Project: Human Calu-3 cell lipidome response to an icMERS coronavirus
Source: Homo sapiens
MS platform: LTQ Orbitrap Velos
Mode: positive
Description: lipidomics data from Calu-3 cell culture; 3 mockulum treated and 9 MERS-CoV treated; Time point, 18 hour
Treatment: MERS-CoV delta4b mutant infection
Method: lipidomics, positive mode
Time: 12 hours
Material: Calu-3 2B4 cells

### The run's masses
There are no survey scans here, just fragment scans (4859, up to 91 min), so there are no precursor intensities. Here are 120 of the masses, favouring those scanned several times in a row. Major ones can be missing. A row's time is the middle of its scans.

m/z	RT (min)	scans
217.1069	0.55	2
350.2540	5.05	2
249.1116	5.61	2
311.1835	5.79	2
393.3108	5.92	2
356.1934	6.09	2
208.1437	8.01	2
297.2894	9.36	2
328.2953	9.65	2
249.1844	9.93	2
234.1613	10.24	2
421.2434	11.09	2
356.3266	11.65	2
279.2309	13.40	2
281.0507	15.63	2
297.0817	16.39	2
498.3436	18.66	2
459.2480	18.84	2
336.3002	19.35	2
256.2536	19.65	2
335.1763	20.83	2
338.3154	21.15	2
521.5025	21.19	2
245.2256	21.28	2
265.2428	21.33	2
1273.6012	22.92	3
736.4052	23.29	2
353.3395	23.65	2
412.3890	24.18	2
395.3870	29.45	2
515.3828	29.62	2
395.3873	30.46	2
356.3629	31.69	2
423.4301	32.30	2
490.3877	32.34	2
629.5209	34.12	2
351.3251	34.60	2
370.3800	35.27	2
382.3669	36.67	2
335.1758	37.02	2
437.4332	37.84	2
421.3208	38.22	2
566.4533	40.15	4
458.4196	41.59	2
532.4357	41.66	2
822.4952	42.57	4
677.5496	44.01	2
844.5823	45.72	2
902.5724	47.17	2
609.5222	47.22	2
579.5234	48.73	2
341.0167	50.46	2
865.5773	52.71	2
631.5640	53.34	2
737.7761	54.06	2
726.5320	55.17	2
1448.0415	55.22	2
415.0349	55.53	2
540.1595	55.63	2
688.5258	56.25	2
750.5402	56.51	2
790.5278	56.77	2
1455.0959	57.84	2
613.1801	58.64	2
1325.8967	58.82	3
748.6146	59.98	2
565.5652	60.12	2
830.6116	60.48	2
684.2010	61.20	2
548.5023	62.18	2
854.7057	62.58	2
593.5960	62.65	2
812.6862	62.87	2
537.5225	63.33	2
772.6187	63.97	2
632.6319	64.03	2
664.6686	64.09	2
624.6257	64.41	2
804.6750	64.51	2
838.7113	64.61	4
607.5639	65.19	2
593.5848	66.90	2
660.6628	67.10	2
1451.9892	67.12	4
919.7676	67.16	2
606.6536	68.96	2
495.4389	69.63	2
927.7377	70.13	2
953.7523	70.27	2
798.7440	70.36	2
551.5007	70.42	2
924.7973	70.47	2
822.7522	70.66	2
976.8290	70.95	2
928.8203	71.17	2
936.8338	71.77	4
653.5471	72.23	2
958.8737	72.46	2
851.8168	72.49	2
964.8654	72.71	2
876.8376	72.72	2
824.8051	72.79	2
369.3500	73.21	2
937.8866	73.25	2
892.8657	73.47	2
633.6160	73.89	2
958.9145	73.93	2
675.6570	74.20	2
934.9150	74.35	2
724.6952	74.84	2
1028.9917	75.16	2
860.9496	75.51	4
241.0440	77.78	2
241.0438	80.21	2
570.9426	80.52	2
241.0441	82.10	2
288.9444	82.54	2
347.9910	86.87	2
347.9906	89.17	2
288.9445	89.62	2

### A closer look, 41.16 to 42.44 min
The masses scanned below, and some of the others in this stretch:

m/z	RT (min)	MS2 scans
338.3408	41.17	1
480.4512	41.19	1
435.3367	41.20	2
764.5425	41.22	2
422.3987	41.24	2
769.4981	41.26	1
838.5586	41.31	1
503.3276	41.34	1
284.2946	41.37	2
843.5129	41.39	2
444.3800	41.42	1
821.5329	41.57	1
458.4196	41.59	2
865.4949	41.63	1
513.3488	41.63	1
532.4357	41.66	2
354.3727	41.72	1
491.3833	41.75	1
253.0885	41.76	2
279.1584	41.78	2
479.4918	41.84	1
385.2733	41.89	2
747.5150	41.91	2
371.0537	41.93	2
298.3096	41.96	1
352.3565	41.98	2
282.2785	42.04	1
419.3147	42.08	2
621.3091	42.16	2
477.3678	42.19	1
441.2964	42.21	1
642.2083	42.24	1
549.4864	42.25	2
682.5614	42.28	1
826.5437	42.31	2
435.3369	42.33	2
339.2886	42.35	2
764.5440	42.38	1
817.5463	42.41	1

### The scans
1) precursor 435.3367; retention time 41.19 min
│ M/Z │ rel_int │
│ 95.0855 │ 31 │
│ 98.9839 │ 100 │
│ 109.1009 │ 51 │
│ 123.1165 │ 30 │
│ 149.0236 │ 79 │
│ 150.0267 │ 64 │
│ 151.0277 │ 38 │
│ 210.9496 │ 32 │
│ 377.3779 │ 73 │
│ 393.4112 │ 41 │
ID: By mass alone: 123.1165 C9H15+, 109.1009 C8H13+, 95.0855 C7H11+. No formula scored well. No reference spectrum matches.

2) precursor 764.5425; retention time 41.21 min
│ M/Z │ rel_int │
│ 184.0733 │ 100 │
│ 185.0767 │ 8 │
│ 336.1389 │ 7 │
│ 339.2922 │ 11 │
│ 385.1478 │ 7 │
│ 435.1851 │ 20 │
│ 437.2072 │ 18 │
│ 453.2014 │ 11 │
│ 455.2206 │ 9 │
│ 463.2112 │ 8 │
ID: Ion formula probably C40H79NO10P+. Class: Glycerophospholipids.
Annotated peaks: 184.0733: C5H15NO4P+ | 339.2922: C24H37N+•

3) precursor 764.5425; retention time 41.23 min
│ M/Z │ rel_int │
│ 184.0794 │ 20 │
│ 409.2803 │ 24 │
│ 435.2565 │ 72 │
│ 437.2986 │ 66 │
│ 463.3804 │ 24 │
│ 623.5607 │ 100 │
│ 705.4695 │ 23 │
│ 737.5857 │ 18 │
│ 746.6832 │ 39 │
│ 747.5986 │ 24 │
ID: Ion formula probably C40H79NO10P+. This scan alone may not settle the call.

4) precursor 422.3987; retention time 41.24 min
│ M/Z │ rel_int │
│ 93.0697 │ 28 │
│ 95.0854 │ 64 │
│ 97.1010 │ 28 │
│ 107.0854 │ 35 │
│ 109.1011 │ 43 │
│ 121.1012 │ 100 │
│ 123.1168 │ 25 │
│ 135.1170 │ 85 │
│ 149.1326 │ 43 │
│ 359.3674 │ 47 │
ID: Ion formula probably C27H52NO2+.
Annotated peaks: 93.0697: C7H9+ | 95.0854: C7H11+ | 97.1010: C7H13+ | 107.0854: C8H11+ | 109.1011: C8H13+ | 121.1012: C9H13+ | 123.1168: C9H15+ | 135.1170: C10H15+ | 149.1326: C11H17+ | 359.3674: C26H47+

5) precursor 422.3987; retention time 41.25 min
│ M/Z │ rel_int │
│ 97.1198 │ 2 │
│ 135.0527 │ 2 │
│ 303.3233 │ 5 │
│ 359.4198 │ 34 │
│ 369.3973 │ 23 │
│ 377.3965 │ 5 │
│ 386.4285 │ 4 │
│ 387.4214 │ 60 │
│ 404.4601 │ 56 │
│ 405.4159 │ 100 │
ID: Ion formula probably C27H52NO2+. This scan alone may not settle the call. Some main peaks are unassigned, so the spectrum may be mixed.

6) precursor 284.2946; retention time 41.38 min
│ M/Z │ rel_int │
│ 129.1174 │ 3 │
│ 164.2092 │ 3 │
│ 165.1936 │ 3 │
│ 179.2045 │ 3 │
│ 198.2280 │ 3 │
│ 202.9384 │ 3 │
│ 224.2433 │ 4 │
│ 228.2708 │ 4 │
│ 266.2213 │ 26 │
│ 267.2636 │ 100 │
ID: Ion formula probably C18H38NO+. Some main peaks are unassigned, so the spectrum may be mixed.

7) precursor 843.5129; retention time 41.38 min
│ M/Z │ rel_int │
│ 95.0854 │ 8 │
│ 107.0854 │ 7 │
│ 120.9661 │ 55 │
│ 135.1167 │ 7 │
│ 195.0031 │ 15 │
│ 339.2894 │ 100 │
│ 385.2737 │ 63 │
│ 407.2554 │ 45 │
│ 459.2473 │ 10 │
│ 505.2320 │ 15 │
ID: Ion formula probably C46H77NaO10P+.
Annotated peaks: 95.0854: C7H11+ | 107.0854: C8H11+ | 135.1167: C10H15+ | 195.0031: C3H9NaO6P+ | 339.2894: C21H39O3+ | 385.2737: C25H37O3+ | 459.2473: C21H41NaO7P+ | 505.2320: C25H39NaO7P+

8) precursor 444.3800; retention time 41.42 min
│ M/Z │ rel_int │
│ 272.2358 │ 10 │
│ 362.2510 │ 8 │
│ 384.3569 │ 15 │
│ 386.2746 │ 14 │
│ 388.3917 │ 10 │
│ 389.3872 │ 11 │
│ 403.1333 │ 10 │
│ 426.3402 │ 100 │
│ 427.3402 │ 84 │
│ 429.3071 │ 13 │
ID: Ion formula probably C27H51NNaO2+. This ion alone may not settle the call.

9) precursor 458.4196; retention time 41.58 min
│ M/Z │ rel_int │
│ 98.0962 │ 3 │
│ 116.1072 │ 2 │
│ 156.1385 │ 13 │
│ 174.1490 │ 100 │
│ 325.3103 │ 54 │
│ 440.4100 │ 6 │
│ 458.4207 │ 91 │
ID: Likely formula C27H55NO4 ([M+H]+, ion C27H56NO4+). Class: Fatty Acyls.
Annotated peaks: 156.1385: C9H18NO+ | 174.1490: C9H20NO2+ | 325.3103: C21H41O2+ | 440.4100: C27H54NO3+ | 458.4207: precursor
Candidates for C27H55NO4 [M+H]+, with the chance of each: CCCCCCCCCCCCCCCCCC(=O)OC(C)CN(CC(C)O)CC(C)O (in silico) 0.10 | something else 0.90

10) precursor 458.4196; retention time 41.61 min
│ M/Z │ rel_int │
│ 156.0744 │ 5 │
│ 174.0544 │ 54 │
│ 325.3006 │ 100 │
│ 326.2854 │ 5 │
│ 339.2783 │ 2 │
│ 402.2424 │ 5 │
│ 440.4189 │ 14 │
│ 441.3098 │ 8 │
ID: The ion is C27H56NO4+. This scan alone may not settle the call.

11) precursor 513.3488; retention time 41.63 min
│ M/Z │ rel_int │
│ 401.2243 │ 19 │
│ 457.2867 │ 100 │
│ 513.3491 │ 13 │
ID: Ion formula probably C32H50O3P+.
Annotated peaks: 401.2243: C24H34O3P+ | 457.2867: C28H42O3P+ | 513.3491: precursor
Candidates for C32H49O3P [M+H]+, with the chance of each: CC(C)COp1oc2c(C(C)(C)C)cc(C(C)(C)C)cc2c2cc(C(C)(C)C)cc(C(C)(C)C)c2o1 0.12 | CCCCOp1oc2c(C(C)(C)C)cc(C(C)(C)C)cc2c2cc(C(C)(C)C)cc(C(C)(C)C)c2o1 (in silico) 0.08 | CC(C)COp1oc2c(CC(C)C)cc(CC(C)C)cc2c2cc(CC(C)C)cc(CC(C)C)c2o1 0.04 | something else 0.76

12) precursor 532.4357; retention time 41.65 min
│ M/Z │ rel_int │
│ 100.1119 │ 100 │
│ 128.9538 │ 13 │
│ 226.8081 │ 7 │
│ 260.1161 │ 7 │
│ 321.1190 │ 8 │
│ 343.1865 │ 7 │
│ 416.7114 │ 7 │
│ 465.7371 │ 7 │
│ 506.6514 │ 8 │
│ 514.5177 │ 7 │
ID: By mass alone: 100.1119 C6H14N+. No formula scored well. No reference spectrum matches.

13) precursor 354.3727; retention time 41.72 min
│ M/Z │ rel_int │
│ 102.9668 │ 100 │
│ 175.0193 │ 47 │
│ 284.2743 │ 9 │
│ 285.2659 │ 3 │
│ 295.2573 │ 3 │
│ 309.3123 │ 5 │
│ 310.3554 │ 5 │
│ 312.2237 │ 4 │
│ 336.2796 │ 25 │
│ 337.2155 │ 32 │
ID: The ion is C23H48NO+. This scan alone may not settle the call.

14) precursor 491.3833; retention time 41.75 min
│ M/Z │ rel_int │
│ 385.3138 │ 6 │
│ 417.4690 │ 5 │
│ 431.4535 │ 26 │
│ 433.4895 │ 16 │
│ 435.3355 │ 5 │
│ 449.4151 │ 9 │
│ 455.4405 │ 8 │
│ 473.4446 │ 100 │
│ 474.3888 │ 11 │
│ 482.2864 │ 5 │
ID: Ion formula probably C29H51N2O4+. This scan alone may not settle the call. Some main peaks are unassigned, so the spectrum may be mixed.

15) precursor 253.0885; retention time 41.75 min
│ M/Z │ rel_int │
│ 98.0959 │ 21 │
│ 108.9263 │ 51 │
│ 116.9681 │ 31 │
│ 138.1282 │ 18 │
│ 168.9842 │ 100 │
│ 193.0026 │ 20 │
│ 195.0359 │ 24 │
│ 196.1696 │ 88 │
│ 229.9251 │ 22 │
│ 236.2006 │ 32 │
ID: No formula scored well. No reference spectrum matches.

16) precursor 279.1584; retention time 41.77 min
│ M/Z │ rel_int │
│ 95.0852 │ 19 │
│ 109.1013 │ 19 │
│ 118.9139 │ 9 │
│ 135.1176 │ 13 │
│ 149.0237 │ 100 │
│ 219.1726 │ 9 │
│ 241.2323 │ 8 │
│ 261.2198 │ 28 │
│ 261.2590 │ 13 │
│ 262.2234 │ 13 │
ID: Likely formula C16H22O4 ([M+H]+, ion C16H23O4+). Class: Benzene and substituted derivatives.
Annotated peaks: 95.0852: C7H11+ | 109.1013: C8H13+ | 135.1176: C10H15+ | 149.0237: C8H5O3+
Candidates for C16H22O4 [M+H]+, with the chance of each: Dibutyl phthalate, CCCCOC(=O)c1ccccc1C(=O)OCCCC 0.10 | Diisobutyl phthalate, CC(C)COC(=O)c1ccccc1C(=O)OCC(C)C 0.03 | Octyl hydrogen phthalate, CCCCCCCCOC(=O)c1ccccc1C(=O)O 0.03 | something else 0.84

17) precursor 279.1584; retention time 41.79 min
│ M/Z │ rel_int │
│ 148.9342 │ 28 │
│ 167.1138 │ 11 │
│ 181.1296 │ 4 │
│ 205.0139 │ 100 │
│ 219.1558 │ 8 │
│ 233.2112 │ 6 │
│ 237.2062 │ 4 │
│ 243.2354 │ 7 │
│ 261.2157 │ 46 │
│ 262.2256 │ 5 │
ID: The ion is C16H23O4+. This scan alone may not settle the call. Some main peaks are unassigned, so the spectrum may be mixed.

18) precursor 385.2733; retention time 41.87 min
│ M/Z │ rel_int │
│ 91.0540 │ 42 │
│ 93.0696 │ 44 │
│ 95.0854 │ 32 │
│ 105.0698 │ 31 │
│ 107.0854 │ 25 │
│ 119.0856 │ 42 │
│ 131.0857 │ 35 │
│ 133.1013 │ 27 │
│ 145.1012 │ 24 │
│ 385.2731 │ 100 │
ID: The ion is C25H37O3+.
Annotated peaks: 91.0540: C7H7+ | 93.0696: C7H9+ | 95.0854: C7H11+ | 105.0698: C8H9+ | 107.0854: C8H11+ | 119.0856: C9H11+ | 131.0857: C10H11+ | 133.1013: C10H13+ | 145.1012: C11H13+ | 385.2731: precursor

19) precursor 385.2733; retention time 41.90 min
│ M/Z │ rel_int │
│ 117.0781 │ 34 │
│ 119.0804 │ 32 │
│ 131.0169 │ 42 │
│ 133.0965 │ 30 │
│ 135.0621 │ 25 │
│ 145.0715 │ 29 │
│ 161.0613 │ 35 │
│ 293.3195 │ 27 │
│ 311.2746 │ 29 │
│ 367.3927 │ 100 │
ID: The ion is C25H37O3+. This scan alone may not settle the call. Some main peaks are unassigned, so the spectrum may be mixed.

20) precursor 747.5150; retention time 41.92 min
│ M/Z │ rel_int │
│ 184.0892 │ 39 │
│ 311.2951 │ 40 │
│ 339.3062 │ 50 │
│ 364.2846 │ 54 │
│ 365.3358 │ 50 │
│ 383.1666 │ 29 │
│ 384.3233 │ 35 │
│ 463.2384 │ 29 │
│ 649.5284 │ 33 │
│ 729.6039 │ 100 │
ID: Ion formula probably C40H76O10P+. This ion alone may not settle the call.

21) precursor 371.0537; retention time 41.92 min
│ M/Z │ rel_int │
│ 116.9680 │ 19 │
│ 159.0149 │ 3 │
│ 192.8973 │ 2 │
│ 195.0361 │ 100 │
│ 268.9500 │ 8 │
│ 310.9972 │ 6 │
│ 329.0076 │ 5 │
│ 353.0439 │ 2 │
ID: Likely metal adduct ion.

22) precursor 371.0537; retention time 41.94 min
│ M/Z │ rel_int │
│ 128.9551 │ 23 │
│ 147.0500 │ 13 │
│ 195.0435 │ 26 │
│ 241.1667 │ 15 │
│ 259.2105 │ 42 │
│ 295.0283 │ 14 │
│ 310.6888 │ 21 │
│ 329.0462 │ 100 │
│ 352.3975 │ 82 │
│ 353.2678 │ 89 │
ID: Likely metal adduct ion. This scan alone may not settle the call.

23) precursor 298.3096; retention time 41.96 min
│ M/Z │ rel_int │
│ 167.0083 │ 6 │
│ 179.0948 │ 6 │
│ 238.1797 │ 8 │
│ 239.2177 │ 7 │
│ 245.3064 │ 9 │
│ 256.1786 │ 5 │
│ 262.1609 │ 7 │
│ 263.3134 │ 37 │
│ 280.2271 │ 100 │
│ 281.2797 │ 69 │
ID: Ion formula probably C19H40NO+. Some main peaks are unassigned, so the spectrum may be mixed.

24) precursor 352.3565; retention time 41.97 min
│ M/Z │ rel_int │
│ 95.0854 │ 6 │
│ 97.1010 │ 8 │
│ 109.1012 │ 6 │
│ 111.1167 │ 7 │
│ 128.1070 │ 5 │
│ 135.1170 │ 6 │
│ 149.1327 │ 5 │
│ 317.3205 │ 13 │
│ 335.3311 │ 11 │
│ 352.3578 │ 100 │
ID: Likely formula C23H45NO ([M+H]+, ion C23H46NO+). Class: Fatty Acyls.
Annotated peaks: 95.0854: C7H11+ | 97.1010: C7H13+ | 109.1012: C8H13+ | 111.1167: C8H15+ | 128.1070: C7H14NO+ | 135.1170: C10H15+ | 149.1327: C11H17+ | 317.3205: C23H41+ | 335.3311: C23H43O+ | 352.3578: precursor

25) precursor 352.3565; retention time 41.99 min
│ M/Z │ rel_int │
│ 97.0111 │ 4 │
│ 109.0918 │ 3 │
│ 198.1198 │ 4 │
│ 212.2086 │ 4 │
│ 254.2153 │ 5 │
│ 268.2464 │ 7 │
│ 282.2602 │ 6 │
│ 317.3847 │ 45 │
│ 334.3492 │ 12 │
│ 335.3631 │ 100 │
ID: The ion is C23H46NO+. This scan alone may not settle the call. Some main peaks are unassigned, so the spectrum may be mixed.

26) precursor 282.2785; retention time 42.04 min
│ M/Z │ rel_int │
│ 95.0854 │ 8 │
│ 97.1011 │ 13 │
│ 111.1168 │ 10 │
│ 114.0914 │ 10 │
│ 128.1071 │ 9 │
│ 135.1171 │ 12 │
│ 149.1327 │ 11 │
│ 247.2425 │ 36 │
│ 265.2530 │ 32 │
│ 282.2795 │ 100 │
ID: [M+H]+ of FA 18:1 amide, C18H35NO; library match, given at the level the spectrum supports. The chain is known only by its carbons and double bonds. Belongs to fatty acid amide.
Annotated peaks: 95.0854: C7H11+ | 97.1011: C7H13+ | 111.1168: C8H15+ | 114.0914: C6H12NO+ | 128.1071: C7H14NO+ | 135.1171: C10H15+ | 149.1327: C11H17+ | 247.2425: C18H31+ | 265.2530: C18H33O+ | 282.2795: precursor

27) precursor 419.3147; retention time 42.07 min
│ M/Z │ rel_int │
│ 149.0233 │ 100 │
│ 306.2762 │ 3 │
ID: Likely formula C26H42O4 ([M+H]+, ion C26H43O4+).
Annotated peaks: 149.0233: C8H5O3+

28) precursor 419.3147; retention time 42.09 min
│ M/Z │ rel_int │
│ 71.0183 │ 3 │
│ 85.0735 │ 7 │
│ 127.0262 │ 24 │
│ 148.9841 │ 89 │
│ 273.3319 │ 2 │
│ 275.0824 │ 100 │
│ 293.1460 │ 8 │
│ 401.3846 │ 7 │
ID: Ion formula probably C26H43O4+. This scan alone may not settle the call. Some main peaks are unassigned, so the spectrum may be mixed.

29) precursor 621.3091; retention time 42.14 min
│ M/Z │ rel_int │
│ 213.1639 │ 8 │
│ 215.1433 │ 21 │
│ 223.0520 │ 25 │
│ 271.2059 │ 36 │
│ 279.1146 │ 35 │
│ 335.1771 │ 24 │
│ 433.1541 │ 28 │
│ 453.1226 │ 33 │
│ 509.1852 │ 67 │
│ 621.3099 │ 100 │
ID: Likely formula C33H50O7P2 ([M+H]+, ion C33H51O7P2+). Class: Benzene and substituted derivatives.
Annotated peaks: 213.1639: C16H21+ | 215.1433: C15H19O+ | 223.0520: C11H12O3P+ | 271.2059: C19H27O+ | 279.1146: C15H20O3P+ | 335.1771: C19H28O3P+ | 433.1541: C19H31O7P2+ | 453.1226: C21H27O7P2+ | 509.1852: C25H35O7P2+ | 621.3099: precursor

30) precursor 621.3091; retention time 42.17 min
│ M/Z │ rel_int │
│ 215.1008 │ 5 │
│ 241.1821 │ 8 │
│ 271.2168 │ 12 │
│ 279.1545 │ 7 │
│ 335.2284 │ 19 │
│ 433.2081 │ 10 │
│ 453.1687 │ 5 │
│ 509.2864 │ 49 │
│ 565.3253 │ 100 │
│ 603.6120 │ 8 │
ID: The ion is C33H51O7P2+. This scan alone may not settle the call.

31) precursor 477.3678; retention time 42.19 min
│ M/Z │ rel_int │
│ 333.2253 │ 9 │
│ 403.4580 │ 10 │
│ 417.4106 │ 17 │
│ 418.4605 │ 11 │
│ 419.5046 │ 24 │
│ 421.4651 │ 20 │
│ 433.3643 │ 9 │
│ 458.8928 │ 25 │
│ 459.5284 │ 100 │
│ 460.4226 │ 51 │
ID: Ion formula probably C28H49N2O4+. This scan alone may not settle the call. Some main peaks are unassigned, so the spectrum may be mixed.

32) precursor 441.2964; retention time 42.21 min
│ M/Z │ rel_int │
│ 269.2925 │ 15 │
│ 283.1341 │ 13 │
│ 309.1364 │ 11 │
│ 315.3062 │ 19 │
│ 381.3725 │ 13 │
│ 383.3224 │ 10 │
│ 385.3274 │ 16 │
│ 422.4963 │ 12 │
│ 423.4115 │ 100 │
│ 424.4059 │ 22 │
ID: Ion formula probably C26H42NaO4+. This scan alone may not settle the call.

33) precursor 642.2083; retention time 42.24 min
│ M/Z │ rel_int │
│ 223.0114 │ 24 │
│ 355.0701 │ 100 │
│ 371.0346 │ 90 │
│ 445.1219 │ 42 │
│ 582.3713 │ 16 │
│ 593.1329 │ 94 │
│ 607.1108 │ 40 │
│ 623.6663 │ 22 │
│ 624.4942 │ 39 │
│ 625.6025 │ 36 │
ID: Likely siloxane background ion. This scan alone may not settle the call.

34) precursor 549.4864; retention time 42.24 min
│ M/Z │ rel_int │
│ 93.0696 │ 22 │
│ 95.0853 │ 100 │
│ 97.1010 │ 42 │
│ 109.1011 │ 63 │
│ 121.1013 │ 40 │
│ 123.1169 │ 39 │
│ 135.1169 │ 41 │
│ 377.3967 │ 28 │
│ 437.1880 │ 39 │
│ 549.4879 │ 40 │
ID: Likely formula C35H66O5 ([M+H-H2O]+, ion C35H65O4+).
Annotated peaks: 93.0696: C7H9+ | 95.0853: C7H11+ | 97.1010: C7H13+ | 109.1011: C8H13+ | 121.1013: C9H13+ | 123.1169: C9H15+ | 135.1169: C10H15+ | 549.4879: precursor

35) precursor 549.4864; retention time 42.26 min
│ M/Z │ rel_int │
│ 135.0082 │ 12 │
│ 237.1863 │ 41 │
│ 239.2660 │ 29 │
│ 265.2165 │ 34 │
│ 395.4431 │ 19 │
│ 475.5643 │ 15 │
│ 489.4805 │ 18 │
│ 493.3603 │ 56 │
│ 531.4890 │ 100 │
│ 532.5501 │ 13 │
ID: Ion formula probably C35H65O4+. Some main peaks are unassigned, so the spectrum may be mixed.

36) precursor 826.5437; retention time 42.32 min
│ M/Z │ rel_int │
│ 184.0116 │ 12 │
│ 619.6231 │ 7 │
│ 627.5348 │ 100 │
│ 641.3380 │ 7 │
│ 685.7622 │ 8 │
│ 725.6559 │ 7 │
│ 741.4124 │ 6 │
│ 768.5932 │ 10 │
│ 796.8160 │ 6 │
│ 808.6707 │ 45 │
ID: Ion formula probably C48H76NO10+. This ion alone may not settle the call.
Annotated peaks: 627.5348: C41H71O4+

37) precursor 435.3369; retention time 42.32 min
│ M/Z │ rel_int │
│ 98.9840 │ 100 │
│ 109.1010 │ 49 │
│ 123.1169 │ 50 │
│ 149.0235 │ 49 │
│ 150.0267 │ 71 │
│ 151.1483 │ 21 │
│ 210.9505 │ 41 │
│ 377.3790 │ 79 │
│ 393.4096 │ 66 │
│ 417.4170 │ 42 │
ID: By mass alone: 151.1483 C11H19+, 123.1169 C9H15+, 109.1010 C8H13+. No formula scored well. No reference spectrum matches.

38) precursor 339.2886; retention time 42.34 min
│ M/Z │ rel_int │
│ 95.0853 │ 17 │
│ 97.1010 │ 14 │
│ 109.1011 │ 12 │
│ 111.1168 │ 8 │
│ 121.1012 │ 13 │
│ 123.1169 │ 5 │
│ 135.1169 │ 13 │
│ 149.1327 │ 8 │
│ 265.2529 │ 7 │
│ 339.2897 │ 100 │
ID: The ion is C21H39O3+.
Annotated peaks: 95.0853: C7H11+ | 97.1010: C7H13+ | 109.1011: C8H13+ | 111.1168: C8H15+ | 121.1012: C9H13+ | 123.1169: C9H15+ | 135.1169: C10H15+ | 149.1327: C11H17+ | 265.2529: C18H33O+ | 339.2897: precursor

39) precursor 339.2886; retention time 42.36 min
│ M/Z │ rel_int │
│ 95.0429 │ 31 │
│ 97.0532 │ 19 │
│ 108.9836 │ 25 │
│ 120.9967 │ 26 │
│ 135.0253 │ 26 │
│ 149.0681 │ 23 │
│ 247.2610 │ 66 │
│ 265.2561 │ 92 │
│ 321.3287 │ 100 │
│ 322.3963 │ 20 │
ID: The ion is C21H39O3+. This scan alone may not settle the call. Some main peaks are unassigned, so the spectrum may be mixed.

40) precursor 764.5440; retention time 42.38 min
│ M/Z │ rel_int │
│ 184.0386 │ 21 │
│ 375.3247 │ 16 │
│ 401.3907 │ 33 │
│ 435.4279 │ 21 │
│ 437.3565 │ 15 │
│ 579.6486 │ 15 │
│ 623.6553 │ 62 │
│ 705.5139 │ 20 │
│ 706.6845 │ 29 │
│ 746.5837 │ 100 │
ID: Ion formula probably C40H79NO10P+. This scan alone may not settle the call. Some main peaks are unassigned, so the spectrum may be mixed.

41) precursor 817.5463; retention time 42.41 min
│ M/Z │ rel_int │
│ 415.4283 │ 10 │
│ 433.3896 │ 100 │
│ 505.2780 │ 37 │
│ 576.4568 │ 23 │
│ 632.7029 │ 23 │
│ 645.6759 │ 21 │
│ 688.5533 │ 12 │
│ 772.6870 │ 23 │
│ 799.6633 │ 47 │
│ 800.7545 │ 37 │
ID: Likely formula C48H69N3O7 ([M+NH4]+, ion C48H73N4O7+). This ion alone may not settle the call.
Annotated peaks: 415.4283: C30H55+ | 505.2780: C26H39N3O7+• | 688.5533: C45H72N2O3+•

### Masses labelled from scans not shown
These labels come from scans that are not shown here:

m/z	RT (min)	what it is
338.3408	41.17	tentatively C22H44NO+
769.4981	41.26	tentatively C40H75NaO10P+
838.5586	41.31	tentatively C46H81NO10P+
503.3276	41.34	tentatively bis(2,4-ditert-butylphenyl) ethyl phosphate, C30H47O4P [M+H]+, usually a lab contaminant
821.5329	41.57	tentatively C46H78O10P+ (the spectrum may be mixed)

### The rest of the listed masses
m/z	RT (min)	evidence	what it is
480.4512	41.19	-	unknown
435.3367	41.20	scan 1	unknown
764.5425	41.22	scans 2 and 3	tentatively C40H79NO10P+
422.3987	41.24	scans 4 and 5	tentatively C27H52NO2+
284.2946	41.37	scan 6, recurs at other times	tentatively C18H38NO+ (the spectrum may be mixed) (perhaps background, or a peak's tail)
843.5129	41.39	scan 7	tentatively C46H77NaO10P+
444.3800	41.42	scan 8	tentatively C27H51NNaO2+
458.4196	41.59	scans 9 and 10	probably C27H55NO4 [M+H]+
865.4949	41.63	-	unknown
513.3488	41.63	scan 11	tentatively C32H50O3P+
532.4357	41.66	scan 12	unknown
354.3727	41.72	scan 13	probably C23H48NO+
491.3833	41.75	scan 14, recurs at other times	tentatively C29H51N2O4+ (the spectrum may be mixed) (perhaps background, or a peak's tail)
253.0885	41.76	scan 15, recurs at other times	unknown (perhaps background, or a peak's tail)
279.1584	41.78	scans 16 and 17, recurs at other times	probably C16H22O4 [M+H]+ (perhaps background, or a peak's tail)
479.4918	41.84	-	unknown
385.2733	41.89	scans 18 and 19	C25H37O3+
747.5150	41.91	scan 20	tentatively C40H76O10P+
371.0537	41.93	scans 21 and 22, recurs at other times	probably a metal adduct ion (perhaps background, or a peak's tail)
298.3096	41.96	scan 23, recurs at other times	tentatively C19H40NO+ (the spectrum may be mixed) (perhaps background, or a peak's tail)
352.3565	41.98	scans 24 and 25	probably C23H45NO [M+H]+
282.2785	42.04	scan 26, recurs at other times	putatively FA 18:1 amide, C18H35NO [M+H]+, usually a lab contaminant (perhaps background, or a peak's tail)
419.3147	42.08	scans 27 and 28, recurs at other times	probably C26H42O4 [M+H]+ (perhaps background, or a peak's tail)
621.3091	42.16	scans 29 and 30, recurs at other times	probably C33H50O7P2 [M+H]+ (perhaps background, or a peak's tail)
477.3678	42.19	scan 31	tentatively C28H49N2O4+ (the spectrum may be mixed)
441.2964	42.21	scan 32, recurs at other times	tentatively C26H42NaO4+ (perhaps background, or a peak's tail)
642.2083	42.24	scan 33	probably a siloxane background ion
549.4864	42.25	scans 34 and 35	probably C35H66O5 [M+H-H2O]+
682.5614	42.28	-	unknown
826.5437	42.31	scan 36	tentatively C48H76NO10+
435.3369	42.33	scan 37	unknown
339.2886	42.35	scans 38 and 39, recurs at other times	C21H39O3+ (perhaps background, or a peak's tail)
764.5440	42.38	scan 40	tentatively C40H79NO10P+ (the spectrum may be mixed)
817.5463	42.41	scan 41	probably C48H69N3O7 [M+NH4]+